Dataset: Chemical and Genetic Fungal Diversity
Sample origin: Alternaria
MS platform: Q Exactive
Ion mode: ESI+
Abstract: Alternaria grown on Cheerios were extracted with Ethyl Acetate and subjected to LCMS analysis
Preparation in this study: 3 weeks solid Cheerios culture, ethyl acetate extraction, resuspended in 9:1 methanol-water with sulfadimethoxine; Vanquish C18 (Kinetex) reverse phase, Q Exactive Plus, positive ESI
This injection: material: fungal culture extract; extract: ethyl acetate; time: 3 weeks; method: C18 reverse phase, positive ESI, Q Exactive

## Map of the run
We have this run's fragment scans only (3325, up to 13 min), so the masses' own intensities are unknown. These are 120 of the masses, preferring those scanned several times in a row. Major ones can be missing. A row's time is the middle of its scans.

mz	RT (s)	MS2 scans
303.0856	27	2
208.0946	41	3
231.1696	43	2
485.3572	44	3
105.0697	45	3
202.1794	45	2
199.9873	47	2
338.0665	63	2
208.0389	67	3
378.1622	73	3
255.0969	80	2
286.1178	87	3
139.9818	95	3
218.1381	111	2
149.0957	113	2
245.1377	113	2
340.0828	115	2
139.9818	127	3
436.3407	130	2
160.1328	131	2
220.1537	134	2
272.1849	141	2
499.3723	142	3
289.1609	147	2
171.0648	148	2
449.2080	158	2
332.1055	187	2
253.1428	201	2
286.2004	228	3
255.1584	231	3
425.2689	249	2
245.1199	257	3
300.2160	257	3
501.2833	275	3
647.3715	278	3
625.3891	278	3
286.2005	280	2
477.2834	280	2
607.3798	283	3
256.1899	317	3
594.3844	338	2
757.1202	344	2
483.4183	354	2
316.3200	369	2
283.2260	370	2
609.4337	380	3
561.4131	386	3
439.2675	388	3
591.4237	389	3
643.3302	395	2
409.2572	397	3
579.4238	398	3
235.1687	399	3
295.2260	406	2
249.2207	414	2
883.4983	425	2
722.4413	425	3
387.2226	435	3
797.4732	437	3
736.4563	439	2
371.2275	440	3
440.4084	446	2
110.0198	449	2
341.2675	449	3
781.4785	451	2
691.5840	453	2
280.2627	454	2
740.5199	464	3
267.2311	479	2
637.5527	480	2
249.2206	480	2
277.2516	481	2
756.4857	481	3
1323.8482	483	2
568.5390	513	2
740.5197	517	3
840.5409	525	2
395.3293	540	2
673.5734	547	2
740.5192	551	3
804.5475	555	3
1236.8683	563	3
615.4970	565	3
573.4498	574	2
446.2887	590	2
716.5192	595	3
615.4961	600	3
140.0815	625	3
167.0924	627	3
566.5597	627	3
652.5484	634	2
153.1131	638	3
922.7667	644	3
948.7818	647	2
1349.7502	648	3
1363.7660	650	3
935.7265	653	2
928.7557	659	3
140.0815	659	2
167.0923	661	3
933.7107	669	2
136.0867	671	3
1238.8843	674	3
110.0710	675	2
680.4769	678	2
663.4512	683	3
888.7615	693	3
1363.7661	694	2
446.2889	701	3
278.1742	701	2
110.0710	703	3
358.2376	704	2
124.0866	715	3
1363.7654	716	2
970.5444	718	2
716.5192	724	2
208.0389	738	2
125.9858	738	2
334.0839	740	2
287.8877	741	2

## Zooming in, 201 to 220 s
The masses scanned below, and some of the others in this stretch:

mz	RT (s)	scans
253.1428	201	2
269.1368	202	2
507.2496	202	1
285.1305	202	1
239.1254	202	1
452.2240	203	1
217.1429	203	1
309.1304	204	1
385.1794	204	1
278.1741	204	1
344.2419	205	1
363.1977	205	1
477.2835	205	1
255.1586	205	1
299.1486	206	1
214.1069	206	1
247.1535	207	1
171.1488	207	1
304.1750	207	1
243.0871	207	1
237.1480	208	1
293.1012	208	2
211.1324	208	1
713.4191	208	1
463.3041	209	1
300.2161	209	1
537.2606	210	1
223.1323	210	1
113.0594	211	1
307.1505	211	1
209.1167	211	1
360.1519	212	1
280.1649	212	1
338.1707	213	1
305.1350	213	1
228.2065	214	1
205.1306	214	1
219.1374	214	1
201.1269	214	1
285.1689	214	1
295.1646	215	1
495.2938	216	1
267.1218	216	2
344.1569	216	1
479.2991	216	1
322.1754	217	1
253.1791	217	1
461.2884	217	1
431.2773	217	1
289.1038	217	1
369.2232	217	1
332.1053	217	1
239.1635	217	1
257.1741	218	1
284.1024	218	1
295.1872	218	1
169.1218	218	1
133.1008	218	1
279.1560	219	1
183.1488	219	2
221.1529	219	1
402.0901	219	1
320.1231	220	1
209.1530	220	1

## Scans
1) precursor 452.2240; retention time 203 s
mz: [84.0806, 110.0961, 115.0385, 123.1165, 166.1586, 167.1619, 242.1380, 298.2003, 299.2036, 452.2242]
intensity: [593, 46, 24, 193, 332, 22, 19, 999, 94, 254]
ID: [M+Na]+ of C21H35NO8; best candidate, uncertain: COC(=O)CCC(=O)OCCN1C(C)(C)CC(OC(=O)CCC(=O)OC)CC1(C)C. Confidence 0.52.
Possible structures for C21H35NO8 [M+Na]+ (probability):
- COC(=O)CCC(=O)OCCN1C(C)(C)CC(OC(=O)CCC(=O)OC)CC1(C)C, p=52%
- other, p=48%
Peak assignments:
- 84.0806: C5H10N+
- 110.0961: C7H12N+
- 123.1165: C9H15+
- 166.1586: C11H20N+
- 298.2003: C16H28NO4+
- 452.2242: C21H35NNaO8+ precursor

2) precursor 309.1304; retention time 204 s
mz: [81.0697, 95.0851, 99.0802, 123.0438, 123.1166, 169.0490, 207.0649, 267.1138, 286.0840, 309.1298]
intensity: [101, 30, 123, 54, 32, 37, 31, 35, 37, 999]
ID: Likely formula C14H22O6 ([M+Na]+, ion C14H22NaO6+). This scan alone may not settle the call. Confidence 0.72.
Peak assignments:
- 81.0697: C6H9+
- 95.0851: C7H11+
- 99.0802: C6H11O+
- 123.0438: C7H7O2+
- 123.1166: C9H15+
- 169.0490: C8H9O4+
- 207.0649: C11H11O4+
- 309.1298: C14H22NaO6+ precursor

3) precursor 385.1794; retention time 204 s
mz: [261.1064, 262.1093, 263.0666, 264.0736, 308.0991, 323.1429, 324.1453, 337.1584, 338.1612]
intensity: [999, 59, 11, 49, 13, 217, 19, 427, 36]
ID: Ion formula probably C13H26N6NaO6+. Confidence 0.67.
Possible structures for C13H26N6O6 [M+Na]+ (probability):
- COCN(COC)c1nc(N(CO)CO)nc(N(COC)COC)n1, p=32%
- COCN(CO)c1nc(N(CO)COC)nc(N(COC)COC)n1, p=12%
- other, p=56%
Peak assignments:
- 261.1064: C8H15N5O5+•
- 323.1429: C11H20N6NaO4+ (C2H6O2 lost)
- 337.1584: C12H22N6NaO4+ (CH4O2 lost)

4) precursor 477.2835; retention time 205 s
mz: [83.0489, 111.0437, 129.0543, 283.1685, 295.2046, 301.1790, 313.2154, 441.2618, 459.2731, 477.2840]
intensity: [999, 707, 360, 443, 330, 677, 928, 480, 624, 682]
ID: Ion formula C27H41O7+; adduct and structure open. Confidence 1.00.
Peak assignments:
- 83.0489: C5H7O+
- 111.0437: C6H7O2+
- 129.0543: C6H9O3+
- 283.1685: C19H23O2+
- 295.2046: C21H27O+
- 301.1790: C19H25O3+
- 313.2154: C21H29O2+
- 441.2618: C27H37O5+ (2 H2O lost)
- 459.2731: C27H39O6+ (H2O lost)
- 477.2840: C27H41O7+ precursor

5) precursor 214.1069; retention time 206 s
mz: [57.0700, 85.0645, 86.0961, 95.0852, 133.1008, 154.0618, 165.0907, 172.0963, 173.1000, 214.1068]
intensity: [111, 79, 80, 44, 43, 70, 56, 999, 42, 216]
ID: Ion formula C10H16NO4+; adduct and structure open. Confidence 1.00.
Peak assignments:
- 57.0700: C4H9+
- 85.0645: C5H9O+
- 86.0961: C5H12N+
- 95.0852: C7H11+
- 172.0963: C8H14NO3+ (C2H2O lost)
- 214.1068: C10H16NO4+ precursor

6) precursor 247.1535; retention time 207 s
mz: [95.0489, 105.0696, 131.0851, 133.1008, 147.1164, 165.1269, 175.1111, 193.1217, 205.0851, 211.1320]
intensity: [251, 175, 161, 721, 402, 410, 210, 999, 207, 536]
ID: Likely formula C12H22O5 ([M+H]+, ion C12H23O5+). Confidence 0.99.
Possible structures for C12H22O5 [M+H]+ (probability):
- 5-hydroxydodecanedioic acid, O=C(O)CCCCCCC(O)CCCC(=O)O, p=21%
- 6-hydroxydodecanedioic acid, O=C(O)CCCCCC(O)CCCCC(=O)O, p=11%
- 3-hydroxydodecanedioic acid, O=C(O)CCCCCCCCC(O)CC(=O)O, p=8%
- other, p=60%
Peak assignments:
- 95.0489: C6H7O+
- 105.0696: C8H9+
- 131.0851: C10H11+
- 133.1008: C10H13+
- 147.1164: C11H15+
- 165.1269: C11H17O+
- 175.1111: C12H15O+
- 193.1217: C12H17O2+ (3 H2O lost)
- 211.1320: C12H19O3+ (2 H2O lost)

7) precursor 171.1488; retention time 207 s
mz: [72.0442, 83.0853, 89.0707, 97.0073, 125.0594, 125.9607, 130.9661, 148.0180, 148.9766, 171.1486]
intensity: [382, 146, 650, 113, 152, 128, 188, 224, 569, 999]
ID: Likely formula C9H18N2O ([M+H]+, ion C9H19N2O+).

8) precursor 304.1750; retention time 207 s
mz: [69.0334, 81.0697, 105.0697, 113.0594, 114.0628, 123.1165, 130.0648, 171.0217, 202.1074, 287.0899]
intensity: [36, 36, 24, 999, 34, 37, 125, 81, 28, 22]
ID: Tentatively C=C(C)C(=O)OCCOCCOCCOC(=O)C(=C)C or a related isomer (C14H22O6, [M+NH4]+). Confidence 0.50.
Possible structures for C14H22O6 [M+NH4]+ (probability):
- C=C(C)C(=O)OCCOCCOCCOC(=O)C(=C)C, p=35%
- C=C(C)C(=O)OC(C)OC(C)OC(C)OC(=O)C(=C)C, p=4%
- other, p=61%
Peak assignments:
- 113.0594: C6H9O2+

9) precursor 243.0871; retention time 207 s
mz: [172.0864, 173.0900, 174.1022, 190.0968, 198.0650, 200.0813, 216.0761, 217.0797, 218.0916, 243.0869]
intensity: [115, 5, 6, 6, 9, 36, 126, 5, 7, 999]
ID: [M+H]+ of lumichrome (C12H10N4O2); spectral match. Cc1cc2nc3nc(O)nc(O)c3nc2cc1C.
Peak assignments:
- 172.0864: C10H10N3+ (C2HNO2 lost)
- 198.0650: C11H8N3O+ (CH3NO lost)
- 200.0813: C11H10N3O+ (HNCO lost)
- 216.0761: C11H10N3O2+ (HCN lost)
- 243.0869: C12H11N4O2+ precursor

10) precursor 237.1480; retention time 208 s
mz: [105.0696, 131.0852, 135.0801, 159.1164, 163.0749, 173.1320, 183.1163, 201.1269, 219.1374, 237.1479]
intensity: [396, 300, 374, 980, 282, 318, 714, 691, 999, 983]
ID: Level 3: related to the [M+H]+ ion of parthenolide, C=C1C(=O)OC2C1CCC(C)=CCCC1(C)OC21, with -C (-12.0000 Da). (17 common, 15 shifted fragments) Ion C14H21O3+, neutral C14H20O3. The link is tentative.
Peak assignments:
- 105.0696: C8H9+
- 131.0852: C10H11+
- 135.0801: C9H11O+
- 159.1164: C12H15+ (C2H6O3 lost)
- 163.0749: C10H11O2+ (C4H10O lost)
- 173.1320: C13H17+ (CH2O2 + H2O lost)
- 183.1163: C14H15+ (3 H2O lost)
- 201.1269: C14H17O+ (2 H2O lost)
- 219.1374: C14H19O2+ (H2O lost)
- 237.1479: C14H21O3+ precursor

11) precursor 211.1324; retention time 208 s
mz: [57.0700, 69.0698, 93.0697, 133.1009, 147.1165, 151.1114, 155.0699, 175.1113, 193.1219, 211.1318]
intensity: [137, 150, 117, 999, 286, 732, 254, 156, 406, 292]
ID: Putatively Jasmonic acid (C12H18O3, [M+H]+): C1(CC=CCC)C(=O)CCC1CC(=O)O.
Peak assignments:
- 57.0700: C4H9+ (piece *C=CCC)
- 69.0698: C5H9+ (piece *CC=CCC)
- 93.0697: C7H9+
- 133.1009: C10H13+ (C2H6O3 lost)
- 147.1165: C11H15+ (CH2O2 + H2O lost)
- 151.1114: C10H15O+ (piece *C1CCC(=O)C1CC=CCC)
- 155.0699: C8H11O3+ (piece *CC1C(=O)CCC1CC(=O)O)
- 175.1113: C12H15O+ (2 H2O lost)
- 193.1219: C12H17O2+ (H2O lost)
- 211.1318: C12H19O3+ precursor

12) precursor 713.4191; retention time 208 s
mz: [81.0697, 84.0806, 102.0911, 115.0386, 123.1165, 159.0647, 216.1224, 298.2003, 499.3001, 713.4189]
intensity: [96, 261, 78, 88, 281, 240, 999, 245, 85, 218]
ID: Ion formula probably C36H61N2O12+. Confidence 0.67.
Peak assignments:
- 81.0697: C6H9+
- 84.0806: C5H10N+
- 102.0911: C5H12NO+
- 115.0386: C5H7O3+
- 123.1165: C9H15+
- 159.0647: C7H11O4+
- 216.1224: C10H18NO4+
- 298.2003: C16H28NO4+
- 499.3001: C25H43N2O8+
- 713.4189: C36H61N2O12+ precursor

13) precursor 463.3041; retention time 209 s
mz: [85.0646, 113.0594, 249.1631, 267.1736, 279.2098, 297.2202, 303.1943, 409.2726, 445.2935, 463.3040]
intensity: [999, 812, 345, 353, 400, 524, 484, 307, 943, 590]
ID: Ion formula C27H43O6+; adduct and structure open. Confidence 1.00.
Peak assignments:
- 85.0646: C5H9O+
- 113.0594: C6H9O2+
- 249.1631: C19H21+
- 297.2202: C21H29O+
- 303.1943: C19H27O3+
- 409.2726: C27H37O3+ (3 H2O lost)
- 445.2935: C27H41O5+ (H2O lost)
- 463.3040: C27H43O6+ precursor

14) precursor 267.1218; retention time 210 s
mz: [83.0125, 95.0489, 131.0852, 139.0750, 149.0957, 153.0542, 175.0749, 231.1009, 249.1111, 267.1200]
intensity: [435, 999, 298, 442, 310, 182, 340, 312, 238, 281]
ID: Ion formula C14H19O5+; adduct and structure open. Confidence 1.00.
Peak assignments:
- 83.0125: C4H3O2+
- 95.0489: C6H7O+
- 131.0852: C10H11+
- 139.0750: C8H11O2+
- 149.0957: C10H13O+
- 153.0542: C8H9O3+
- 175.0749: C11H11O2+ (C3H8O3 lost)
- 231.1009: C14H15O3+ (2 H2O lost)
- 249.1111: C14H17O4+ (H2O lost)
- 267.1200: C14H19O5+ precursor

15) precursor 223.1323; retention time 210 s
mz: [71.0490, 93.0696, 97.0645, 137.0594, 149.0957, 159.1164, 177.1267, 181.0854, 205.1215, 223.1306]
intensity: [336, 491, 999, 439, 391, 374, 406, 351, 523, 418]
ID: Ion formula C13H19O3+; adduct and structure open. Confidence 1.00.
Peak assignments:
- 71.0490: C4H7O+
- 93.0696: C7H9+
- 97.0645: C6H9O+
- 137.0594: C8H9O2+ (C5H10O lost)
- 149.0957: C10H13O+ (C3H6O2 lost)
- 159.1164: C12H15+ (CH2O2 + H2O lost)
- 177.1267: C12H17O+ (CH2O2 lost)
- 181.0854: C10H13O3+ (C3H6 lost)
- 205.1215: C13H17O2+ (H2O lost)
- 223.1306: C13H19O3+ precursor

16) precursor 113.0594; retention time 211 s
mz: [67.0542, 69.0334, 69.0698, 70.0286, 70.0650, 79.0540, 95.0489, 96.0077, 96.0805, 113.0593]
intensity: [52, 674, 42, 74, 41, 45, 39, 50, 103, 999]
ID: Ion formula C6H9O2+; adduct and structure open. May be an in-source fragment. Confidence 1.00.
Peak assignments:
- 67.0542: C5H7+ (CH2O2 lost)
- 69.0334: C4H5O+ (C2H4O lost)
- 69.0698: C5H9+ (CO2 lost)
- 95.0489: C6H7O+ (H2O lost)
- 113.0593: C6H9O2+ precursor

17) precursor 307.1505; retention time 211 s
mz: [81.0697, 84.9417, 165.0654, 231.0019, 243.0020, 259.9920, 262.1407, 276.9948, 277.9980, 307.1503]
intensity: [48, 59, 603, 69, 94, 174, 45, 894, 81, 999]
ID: Ion formula C15H24NaO5+; adduct and structure open. This scan alone may not settle the call. Much of the strong signal is not assigned to this ion.

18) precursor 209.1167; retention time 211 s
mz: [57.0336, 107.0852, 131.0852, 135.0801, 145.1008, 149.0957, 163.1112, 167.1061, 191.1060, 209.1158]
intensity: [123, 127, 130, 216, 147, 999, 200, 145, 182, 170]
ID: Ion formula C12H17O3+; adduct and structure open. Confidence 1.00.
Peak assignments:
- 57.0336: C3H5O+
- 107.0852: C8H11+
- 131.0852: C10H11+ (C2H6O3 lost)
- 135.0801: C9H11O+ (C3H6O2 lost)
- 145.1008: C11H13+ (CH2O2 + H2O lost)
- 149.0957: C10H13O+ (C2H4O2 lost)
- 163.1112: C11H15O+ (CH2O2 lost)
- 167.1061: C10H15O2+ (C2H2O lost)
- 191.1060: C12H15O2+ (H2O lost)
- 209.1158: C12H17O3+ precursor

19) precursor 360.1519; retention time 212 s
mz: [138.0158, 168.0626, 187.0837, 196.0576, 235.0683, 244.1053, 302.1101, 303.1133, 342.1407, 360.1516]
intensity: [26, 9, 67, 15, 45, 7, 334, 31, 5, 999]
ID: Likely formula C16H23N3O5 ([M+Na]+, ion C16H23N3NaO5+). Confidence 0.98. Likely class: Carboxylic acids and derivatives.
Peak assignments:
- 138.0158: C4H5NNaO3+
- 187.0837: C9H12N2NaO+
- 196.0576: C7H11NNaO4+
- 235.0683: C9H12N2NaO4+
- 302.1101: C13H17N3NaO4+ (C3H6O lost)
- 360.1516: C16H23N3NaO5+ precursor

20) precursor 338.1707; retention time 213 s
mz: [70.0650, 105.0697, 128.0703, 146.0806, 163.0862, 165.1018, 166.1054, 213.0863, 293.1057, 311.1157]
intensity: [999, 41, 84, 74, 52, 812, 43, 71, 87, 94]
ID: Comes out with scan 19, and together they fit one molecule, C16H23N3O5, as [M+Na]+ there and [M+H]+ here. Going by this scan only: Low-mass fragments fit 165.1018 C9H13N2O+, 146.0806 C6H12NO3+, 128.0703 C6H10NO2+, 70.0650 C4H8N+.

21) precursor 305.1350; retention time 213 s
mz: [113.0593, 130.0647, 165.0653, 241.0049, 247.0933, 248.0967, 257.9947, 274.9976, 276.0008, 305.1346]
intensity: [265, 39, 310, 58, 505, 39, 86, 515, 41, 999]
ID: Ion formula C15H22NaO5+; adduct and structure open. This scan alone may not settle the call.

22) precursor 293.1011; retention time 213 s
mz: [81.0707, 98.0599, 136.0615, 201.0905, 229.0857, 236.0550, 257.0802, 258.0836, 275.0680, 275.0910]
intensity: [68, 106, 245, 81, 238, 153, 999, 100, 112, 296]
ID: Likely Altenuene, COc1cc(O)c2c(c1)C1=CC(O)C(O)CC1(C)OC2=O (C15H16O6, [M+H]+). Confidence 0.88.
Possible structures for C15H16O6 [M+H]+ (probability):
- Altenuene, COc1cc(O)c2c(c1)C1=CC(O)C(O)CC1(C)OC2=O, p=88%
- other, p=12%
Peak assignments:
- 201.0905: C13H13O2+ (C2H4O4 lost)
- 229.0857: C14H13O3+ (CH2O2 + H2O lost)
- 257.0802: C15H13O4+ (2 H2O lost)
- 275.0910: C15H15O5+ (H2O lost)

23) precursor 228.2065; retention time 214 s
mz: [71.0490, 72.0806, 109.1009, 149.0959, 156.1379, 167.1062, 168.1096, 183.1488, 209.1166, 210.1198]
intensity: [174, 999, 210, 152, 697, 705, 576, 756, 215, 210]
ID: Ion formula C12H26N3O+; adduct and structure open. This scan alone may not settle the call. Confidence 0.94.
Peak assignments:
- 71.0490: C4H7O+
- 72.0806: C4H10N+
- 109.1009: C8H13+
- 156.1379: C9H18NO+ (C3H8N2 lost)
- 183.1488: C10H19N2O+ (C2H7N lost)

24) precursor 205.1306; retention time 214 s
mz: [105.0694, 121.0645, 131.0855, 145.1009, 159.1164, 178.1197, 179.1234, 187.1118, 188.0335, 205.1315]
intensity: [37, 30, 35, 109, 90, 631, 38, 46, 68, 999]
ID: Ion formula probably C10H18N2NaO+. This scan alone may not settle the call. Confidence 0.83.
Peak assignments:
- 105.0694: C8H9+
- 121.0645: C8H9O+
- 131.0855: C10H11+
- 178.1197: C9H17NNaO+ (HCN lost)
- 205.1315: C10H18N2NaO+ precursor

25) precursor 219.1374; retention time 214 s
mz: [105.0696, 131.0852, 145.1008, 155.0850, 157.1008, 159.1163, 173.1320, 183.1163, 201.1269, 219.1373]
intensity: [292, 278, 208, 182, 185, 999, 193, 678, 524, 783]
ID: Ion formula C14H19O2+; adduct and structure open. Confidence 1.00.
Peak assignments:
- 105.0696: C8H9+
- 131.0852: C10H11+ (C4H8O2 lost)
- 145.1008: C11H13+ (C3H6O2 lost)
- 155.0850: C12H11+
- 157.1008: C12H13+ (C2H6O2 lost)
- 159.1163: C12H15+ (C2H4O2 lost)
- 173.1320: C13H17+ (CH2O2 lost)
- 183.1163: C14H15+ (2 H2O lost)
- 201.1269: C14H17O+ (H2O lost)
- 219.1373: C14H19O2+ precursor

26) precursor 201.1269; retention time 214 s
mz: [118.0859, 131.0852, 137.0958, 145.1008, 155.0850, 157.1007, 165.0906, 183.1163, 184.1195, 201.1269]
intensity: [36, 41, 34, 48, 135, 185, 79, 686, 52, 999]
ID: Ion formula C14H17O+; adduct and structure open. Confidence 0.99.
Peak assignments:
- 131.0852: C10H11+ (C4H6O lost)
- 137.0958: C9H13O+ (C5H4 lost)
- 145.1008: C11H13+ (C3H4O lost)
- 155.0850: C12H11+ (C2H6O lost)
- 157.1007: C12H13+ (C2H4O lost)
- 183.1163: C14H15+ (H2O lost)
- 201.1269: C14H17O+ precursor

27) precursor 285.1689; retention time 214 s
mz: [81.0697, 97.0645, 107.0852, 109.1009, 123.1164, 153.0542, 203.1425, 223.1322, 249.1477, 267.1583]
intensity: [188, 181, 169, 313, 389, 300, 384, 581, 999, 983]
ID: Ion formula C15H25O5+; adduct and structure open. Confidence 1.00.
Peak assignments:
- 81.0697: C6H9+
- 97.0645: C6H9O+
- 107.0852: C8H11+
- 109.1009: C8H13+
- 123.1164: C9H15+
- 153.0542: C8H9O3+
- 203.1425: C14H19O+
- 223.1322: C13H19O3+ (C2H6O2 lost)
- 249.1477: C15H21O3+ (2 H2O lost)
- 267.1583: C15H23O4+ (H2O lost)

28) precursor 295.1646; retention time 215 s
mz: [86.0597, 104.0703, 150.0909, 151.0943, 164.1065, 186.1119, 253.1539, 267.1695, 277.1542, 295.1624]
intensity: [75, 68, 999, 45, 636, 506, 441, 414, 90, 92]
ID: Likely formula C15H22N2O4 ([M+H]+, ion C15H23N2O4+). Confidence 0.78.
Peak assignments:
- 86.0597: C4H8NO+
- 104.0703: C4H10NO2+
- 150.0909: C9H12NO+
- 164.1065: C10H14NO+
- 186.1119: C9H16NO3+
- 253.1539: C13H21N2O3+ (C2H2O lost)
- 267.1695: C14H23N2O3+ (CO lost)
- 277.1542: C15H21N2O3+ (H2O lost)
- 295.1624: C15H23N2O4+ precursor

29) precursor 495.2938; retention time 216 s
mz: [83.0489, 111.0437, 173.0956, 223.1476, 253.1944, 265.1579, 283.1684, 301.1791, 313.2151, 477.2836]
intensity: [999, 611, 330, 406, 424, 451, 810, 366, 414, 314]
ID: Ion formula C27H43O8+; adduct and structure open. Confidence 0.97.
Peak assignments:
- 83.0489: C5H7O+
- 111.0437: C6H7O2+
- 173.0956: C12H13O+
- 223.1476: C17H19+
- 253.1944: C19H25+
- 265.1579: C19H21O+
- 301.1791: C19H25O3+
- 313.2151: C21H29O2+
- 477.2836: C27H41O7+ (H2O lost)

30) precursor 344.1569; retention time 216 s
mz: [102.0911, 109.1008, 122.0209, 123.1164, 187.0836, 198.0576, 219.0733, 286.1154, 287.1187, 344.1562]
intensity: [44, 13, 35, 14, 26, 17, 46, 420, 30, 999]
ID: Ion formula probably C16H23N3NaO4+. Confidence 0.70.
Peak assignments:
- 102.0911: C5H12NO+
- 122.0209: C4H5NNaO2+
- 187.0836: C9H12N2NaO+
- 219.0733: C9H12N2NaO3+
- 286.1154: C13H17N3NaO3+ (C3H6O lost)
- 344.1562: C16H23N3NaO4+ precursor

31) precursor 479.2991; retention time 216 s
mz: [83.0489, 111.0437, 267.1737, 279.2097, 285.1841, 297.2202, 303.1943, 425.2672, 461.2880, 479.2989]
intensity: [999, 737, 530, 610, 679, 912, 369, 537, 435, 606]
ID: Likely formula C27H42O7 ([M+H]+, ion C27H43O7+). Confidence 0.84. Likely class: Steroids and steroid derivatives.
Peak assignments:
- 83.0489: C5H7O+
- 111.0437: C6H7O2+
- 285.1841: C19H25O2+
- 297.2202: C21H29O+
- 303.1943: C19H27O3+
- 425.2672: C27H37O4+ (3 H2O lost)
- 461.2880: C27H41O6+ (H2O lost)
- 479.2989: C27H43O7+ precursor

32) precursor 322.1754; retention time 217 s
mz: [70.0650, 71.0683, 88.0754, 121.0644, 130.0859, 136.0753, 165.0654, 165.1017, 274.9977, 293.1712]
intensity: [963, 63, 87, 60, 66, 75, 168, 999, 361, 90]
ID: Likely formula C16H23N3O4 ([M+H]+, ion C16H24N3O4+). Confidence 0.72.
Peak assignments:
- 70.0650: C4H8N+
- 88.0754: C4H10NO+
- 121.0644: C8H9O+
- 130.0859: C6H12NO2+
- 136.0753: C8H10NO+
- 165.0654: C8H9N2O2+
- 165.1017: C9H13N2O+

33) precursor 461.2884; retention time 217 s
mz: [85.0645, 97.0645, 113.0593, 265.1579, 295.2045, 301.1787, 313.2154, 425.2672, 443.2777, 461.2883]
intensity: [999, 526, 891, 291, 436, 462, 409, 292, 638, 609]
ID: Ion formula C27H41O6+; adduct and structure open. Confidence 1.00.
Peak assignments:
- 85.0645: C5H9O+
- 97.0645: C6H9O+
- 113.0593: C6H9O2+
- 295.2045: C21H27O+
- 301.1787: C19H25O3+
- 313.2154: C21H29O2+
- 425.2672: C27H37O4+ (2 H2O lost)
- 443.2777: C27H39O5+ (H2O lost)
- 461.2883: C27H41O6+ precursor

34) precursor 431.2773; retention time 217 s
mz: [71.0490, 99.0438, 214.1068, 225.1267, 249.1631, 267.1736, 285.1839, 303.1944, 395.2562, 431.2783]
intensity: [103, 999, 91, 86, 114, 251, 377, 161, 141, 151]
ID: Ion formula probably C26H39O5+. Confidence 0.59.
Peak assignments:
- 71.0490: C4H7O+
- 99.0438: C5H7O2+
- 225.1267: C16H17O+
- 267.1736: C19H23O+
- 285.1839: C19H25O2+
- 303.1944: C19H27O3+
- 395.2562: C26H35O3+ (2 H2O lost)
- 431.2783: C26H39O5+ precursor

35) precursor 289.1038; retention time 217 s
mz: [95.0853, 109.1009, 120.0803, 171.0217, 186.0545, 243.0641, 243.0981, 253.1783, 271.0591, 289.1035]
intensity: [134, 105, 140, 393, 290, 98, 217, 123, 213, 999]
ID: Mass differences fit CH2O2 to 243.0981. Low-mass fragments fit 120.0803 C8H10N+, 109.1009 C8H13+, 95.0853 C7H11+.

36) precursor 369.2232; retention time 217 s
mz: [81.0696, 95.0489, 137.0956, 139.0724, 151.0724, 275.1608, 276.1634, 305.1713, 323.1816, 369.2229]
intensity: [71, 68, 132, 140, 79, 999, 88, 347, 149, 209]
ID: Mass differences fit C2H6O to 323.1816. Low-mass fragments fit 137.0956 C9H13O+, 95.0489 C6H7O+, 81.0696 C6H9+.

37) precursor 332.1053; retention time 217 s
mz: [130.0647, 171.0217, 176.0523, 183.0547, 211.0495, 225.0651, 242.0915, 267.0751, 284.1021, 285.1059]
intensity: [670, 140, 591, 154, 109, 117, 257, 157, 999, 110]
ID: Likely formula C16H17N3O3S ([M+H]+, ion C16H18N3O3S+). Confidence 0.98.
Possible structures for C16H17N3O3S [M+H]+ (probability):
- CSC1(Cc2c[nH]c3ccccc23)NC(=O)C(C(C)=O)NC1=O (in silico), p=11%
- CSC1(CO)C(=O)NC(=Cc2c[nH]c3ccccc23)C(=O)N1C, p=5%
- other, p=84%
Peak assignments:
- 130.0647: C9H8N+
- 176.0523: C10H10NS+
- 183.0547: C11H7N2O+
- 211.0495: C12H7N2O2+
- 225.0651: C13H9N2O2+
- 242.0915: C13H12N3O2+ (C3H6OS lost)
- 267.0751: C15H11N2O3+
- 284.1021: C15H14N3O3+ (CH4S lost)

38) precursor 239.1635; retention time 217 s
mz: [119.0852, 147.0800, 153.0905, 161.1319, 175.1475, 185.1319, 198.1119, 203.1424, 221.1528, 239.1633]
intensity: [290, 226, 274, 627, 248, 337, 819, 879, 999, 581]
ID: Ion formula C14H23O3+; adduct and structure open. Confidence 1.00.
Peak assignments:
- 119.0852: C9H11+
- 153.0905: C9H13O2+ (C5H10O lost)
- 161.1319: C12H17+ (C2H6O3 lost)
- 175.1475: C13H19+ (CH2O2 + H2O lost)
- 185.1319: C14H17+ (3 H2O lost)
- 203.1424: C14H19O+ (2 H2O lost)
- 221.1528: C14H21O2+ (H2O lost)
- 239.1633: C14H23O3+ precursor

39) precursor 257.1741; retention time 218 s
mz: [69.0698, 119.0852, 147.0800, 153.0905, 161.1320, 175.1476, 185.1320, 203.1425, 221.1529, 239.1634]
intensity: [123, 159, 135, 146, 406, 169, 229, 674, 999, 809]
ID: Ion formula C14H25O4+; adduct and structure open. Confidence 1.00.
Peak assignments:
- 69.0698: C5H9+
- 119.0852: C9H11+
- 153.0905: C9H13O2+
- 161.1320: C12H17+
- 175.1476: C13H19+
- 185.1320: C14H17+
- 203.1425: C14H19O+ (3 H2O lost)
- 221.1529: C14H21O2+ (2 H2O lost)
- 239.1634: C14H23O3+ (H2O lost)

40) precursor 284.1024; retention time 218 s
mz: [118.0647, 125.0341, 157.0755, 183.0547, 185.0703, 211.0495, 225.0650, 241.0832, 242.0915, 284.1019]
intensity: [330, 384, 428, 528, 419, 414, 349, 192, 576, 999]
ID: Ion formula C15H14N3O3+; adduct and structure open. Confidence 1.00.
Peak assignments:
- 118.0647: C8H8N+
- 125.0341: C5H5N2O2+
- 157.0755: C10H9N2+
- 183.0547: C11H7N2O+
- 185.0703: C11H9N2O+ (C4H5NO2 lost)
- 211.0495: C12H7N2O2+ (C3H7NO lost)
- 225.0650: C13H9N2O2+ (C2H5NO lost)
- 241.0832: C13H11N3O2+•
- 242.0915: C13H12N3O2+ (C2H2O lost)
- 284.1019: C15H14N3O3+ precursor

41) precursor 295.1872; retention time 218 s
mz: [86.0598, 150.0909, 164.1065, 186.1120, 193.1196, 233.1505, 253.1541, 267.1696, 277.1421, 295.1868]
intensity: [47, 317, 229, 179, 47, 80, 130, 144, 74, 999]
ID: Ion formula probably C15H28NaO4+. This ion alone may not settle the call.

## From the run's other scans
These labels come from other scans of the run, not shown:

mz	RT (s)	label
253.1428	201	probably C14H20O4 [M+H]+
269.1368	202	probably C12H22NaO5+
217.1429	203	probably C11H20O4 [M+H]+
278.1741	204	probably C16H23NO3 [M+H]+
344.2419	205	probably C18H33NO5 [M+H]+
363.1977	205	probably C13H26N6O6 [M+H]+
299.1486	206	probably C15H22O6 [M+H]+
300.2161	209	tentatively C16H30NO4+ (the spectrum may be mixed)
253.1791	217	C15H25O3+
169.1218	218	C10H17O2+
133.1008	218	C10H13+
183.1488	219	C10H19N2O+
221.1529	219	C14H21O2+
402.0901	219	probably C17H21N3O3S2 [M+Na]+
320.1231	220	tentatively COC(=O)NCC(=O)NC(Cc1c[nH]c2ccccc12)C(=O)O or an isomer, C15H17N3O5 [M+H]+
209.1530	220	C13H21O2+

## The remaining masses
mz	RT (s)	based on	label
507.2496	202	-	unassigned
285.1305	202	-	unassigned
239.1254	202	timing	probably [M+Na]+ of the molecule that gives 217.1429 (C11H20O4)
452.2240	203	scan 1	tentatively COC(=O)CCC(=O)OCCN1C(C)(C)CC(OC(=O)CCC(=O)OC)CC1(C)C, C21H35NO8 [M+Na]+, usually a lab contaminant
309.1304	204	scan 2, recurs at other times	probably C14H22O6 [M+Na]+ (perhaps background, or a peak's tail)
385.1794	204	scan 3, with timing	probably [M+Na]+ of the molecule that gives 363.1977 (C13H26N6O6)
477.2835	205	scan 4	C27H41O7+
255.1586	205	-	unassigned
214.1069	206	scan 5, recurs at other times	C10H16NO4+ (perhaps background, or a peak's tail)
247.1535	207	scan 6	probably C12H22O5 [M+H]+
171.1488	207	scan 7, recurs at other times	probably C9H18N2O [M+H]+ (perhaps background, or a peak's tail)
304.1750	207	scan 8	tentatively C=C(C)C(=O)OCCOCCOCCOC(=O)C(=C)C or an isomer, C14H22O6 [M+NH4]+, usually a lab contaminant
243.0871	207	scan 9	putatively lumichrome, C12H10N4O2 [M+H]+
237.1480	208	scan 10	probably C14H20O3 [M+H]+
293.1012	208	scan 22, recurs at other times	likely Altenuene, C15H16O6 [M+H]+ (perhaps background, or a peak's tail)
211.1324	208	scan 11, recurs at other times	putatively Jasmonic acid, C12H18O3 [M+H]+ (perhaps background, or a peak's tail)
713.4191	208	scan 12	tentatively C36H61N2O12+
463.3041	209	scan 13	C27H43O6+
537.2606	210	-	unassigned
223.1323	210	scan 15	C13H19O3+
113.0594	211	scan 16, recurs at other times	C6H9O2+ (perhaps background, or a peak's tail)
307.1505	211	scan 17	probably C15H24NaO5+ (the spectrum may be mixed)
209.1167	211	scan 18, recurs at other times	C12H17O3+ (perhaps background, or a peak's tail)
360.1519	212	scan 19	probably C16H23N3O5 [M+Na]+
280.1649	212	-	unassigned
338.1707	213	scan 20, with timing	probably [M+H]+ of the molecule that gives 360.1519 (C16H23N3O5)
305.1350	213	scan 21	probably C15H22NaO5+
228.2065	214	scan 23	probably C12H26N3O+
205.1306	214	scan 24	tentatively C10H18N2NaO+
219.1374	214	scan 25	C14H19O2+
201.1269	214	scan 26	C14H17O+
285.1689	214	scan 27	C15H25O5+
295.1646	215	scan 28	probably C15H22N2O4 [M+H]+
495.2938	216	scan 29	C27H43O8+
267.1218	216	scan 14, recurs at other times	C14H19O5+ (perhaps background, or a peak's tail)
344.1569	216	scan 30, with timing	probably [M+Na]+ of the molecule that gives 322.1754 (C16H23N3O4)
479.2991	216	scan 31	probably C27H42O7 [M+H]+
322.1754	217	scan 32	probably C16H23N3O4 [M+H]+
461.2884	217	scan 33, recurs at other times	C27H41O6+ (perhaps background, or a peak's tail)
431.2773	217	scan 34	tentatively C26H39O5+
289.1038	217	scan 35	unassigned
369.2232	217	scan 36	unassigned
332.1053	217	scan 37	probably C16H17N3O3S [M+H]+
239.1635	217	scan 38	C14H23O3+
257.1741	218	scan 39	C14H25O4+
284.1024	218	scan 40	C15H14N3O3+
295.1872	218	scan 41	tentatively C15H28NaO4+
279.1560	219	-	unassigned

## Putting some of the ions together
- At 203 s, 2 masses probably come from one molecule, C11H20O4: 217.1429 [M+H]+ and 239.1254 [M+Na]+.
- At 205 s, 2 masses probably come from one molecule, C13H26N6O6: 363.1977 [M+H]+ and 385.1794 [M+Na]+.
- At 212 s, 2 masses probably come from one molecule, C16H23N3O5: 360.1519 [M+Na]+ and 338.1707 [M+H]+.
- At 217 s, 2 masses probably come from one molecule, C16H23N3O4: 322.1754 [M+H]+ and 344.1569 [M+Na]+.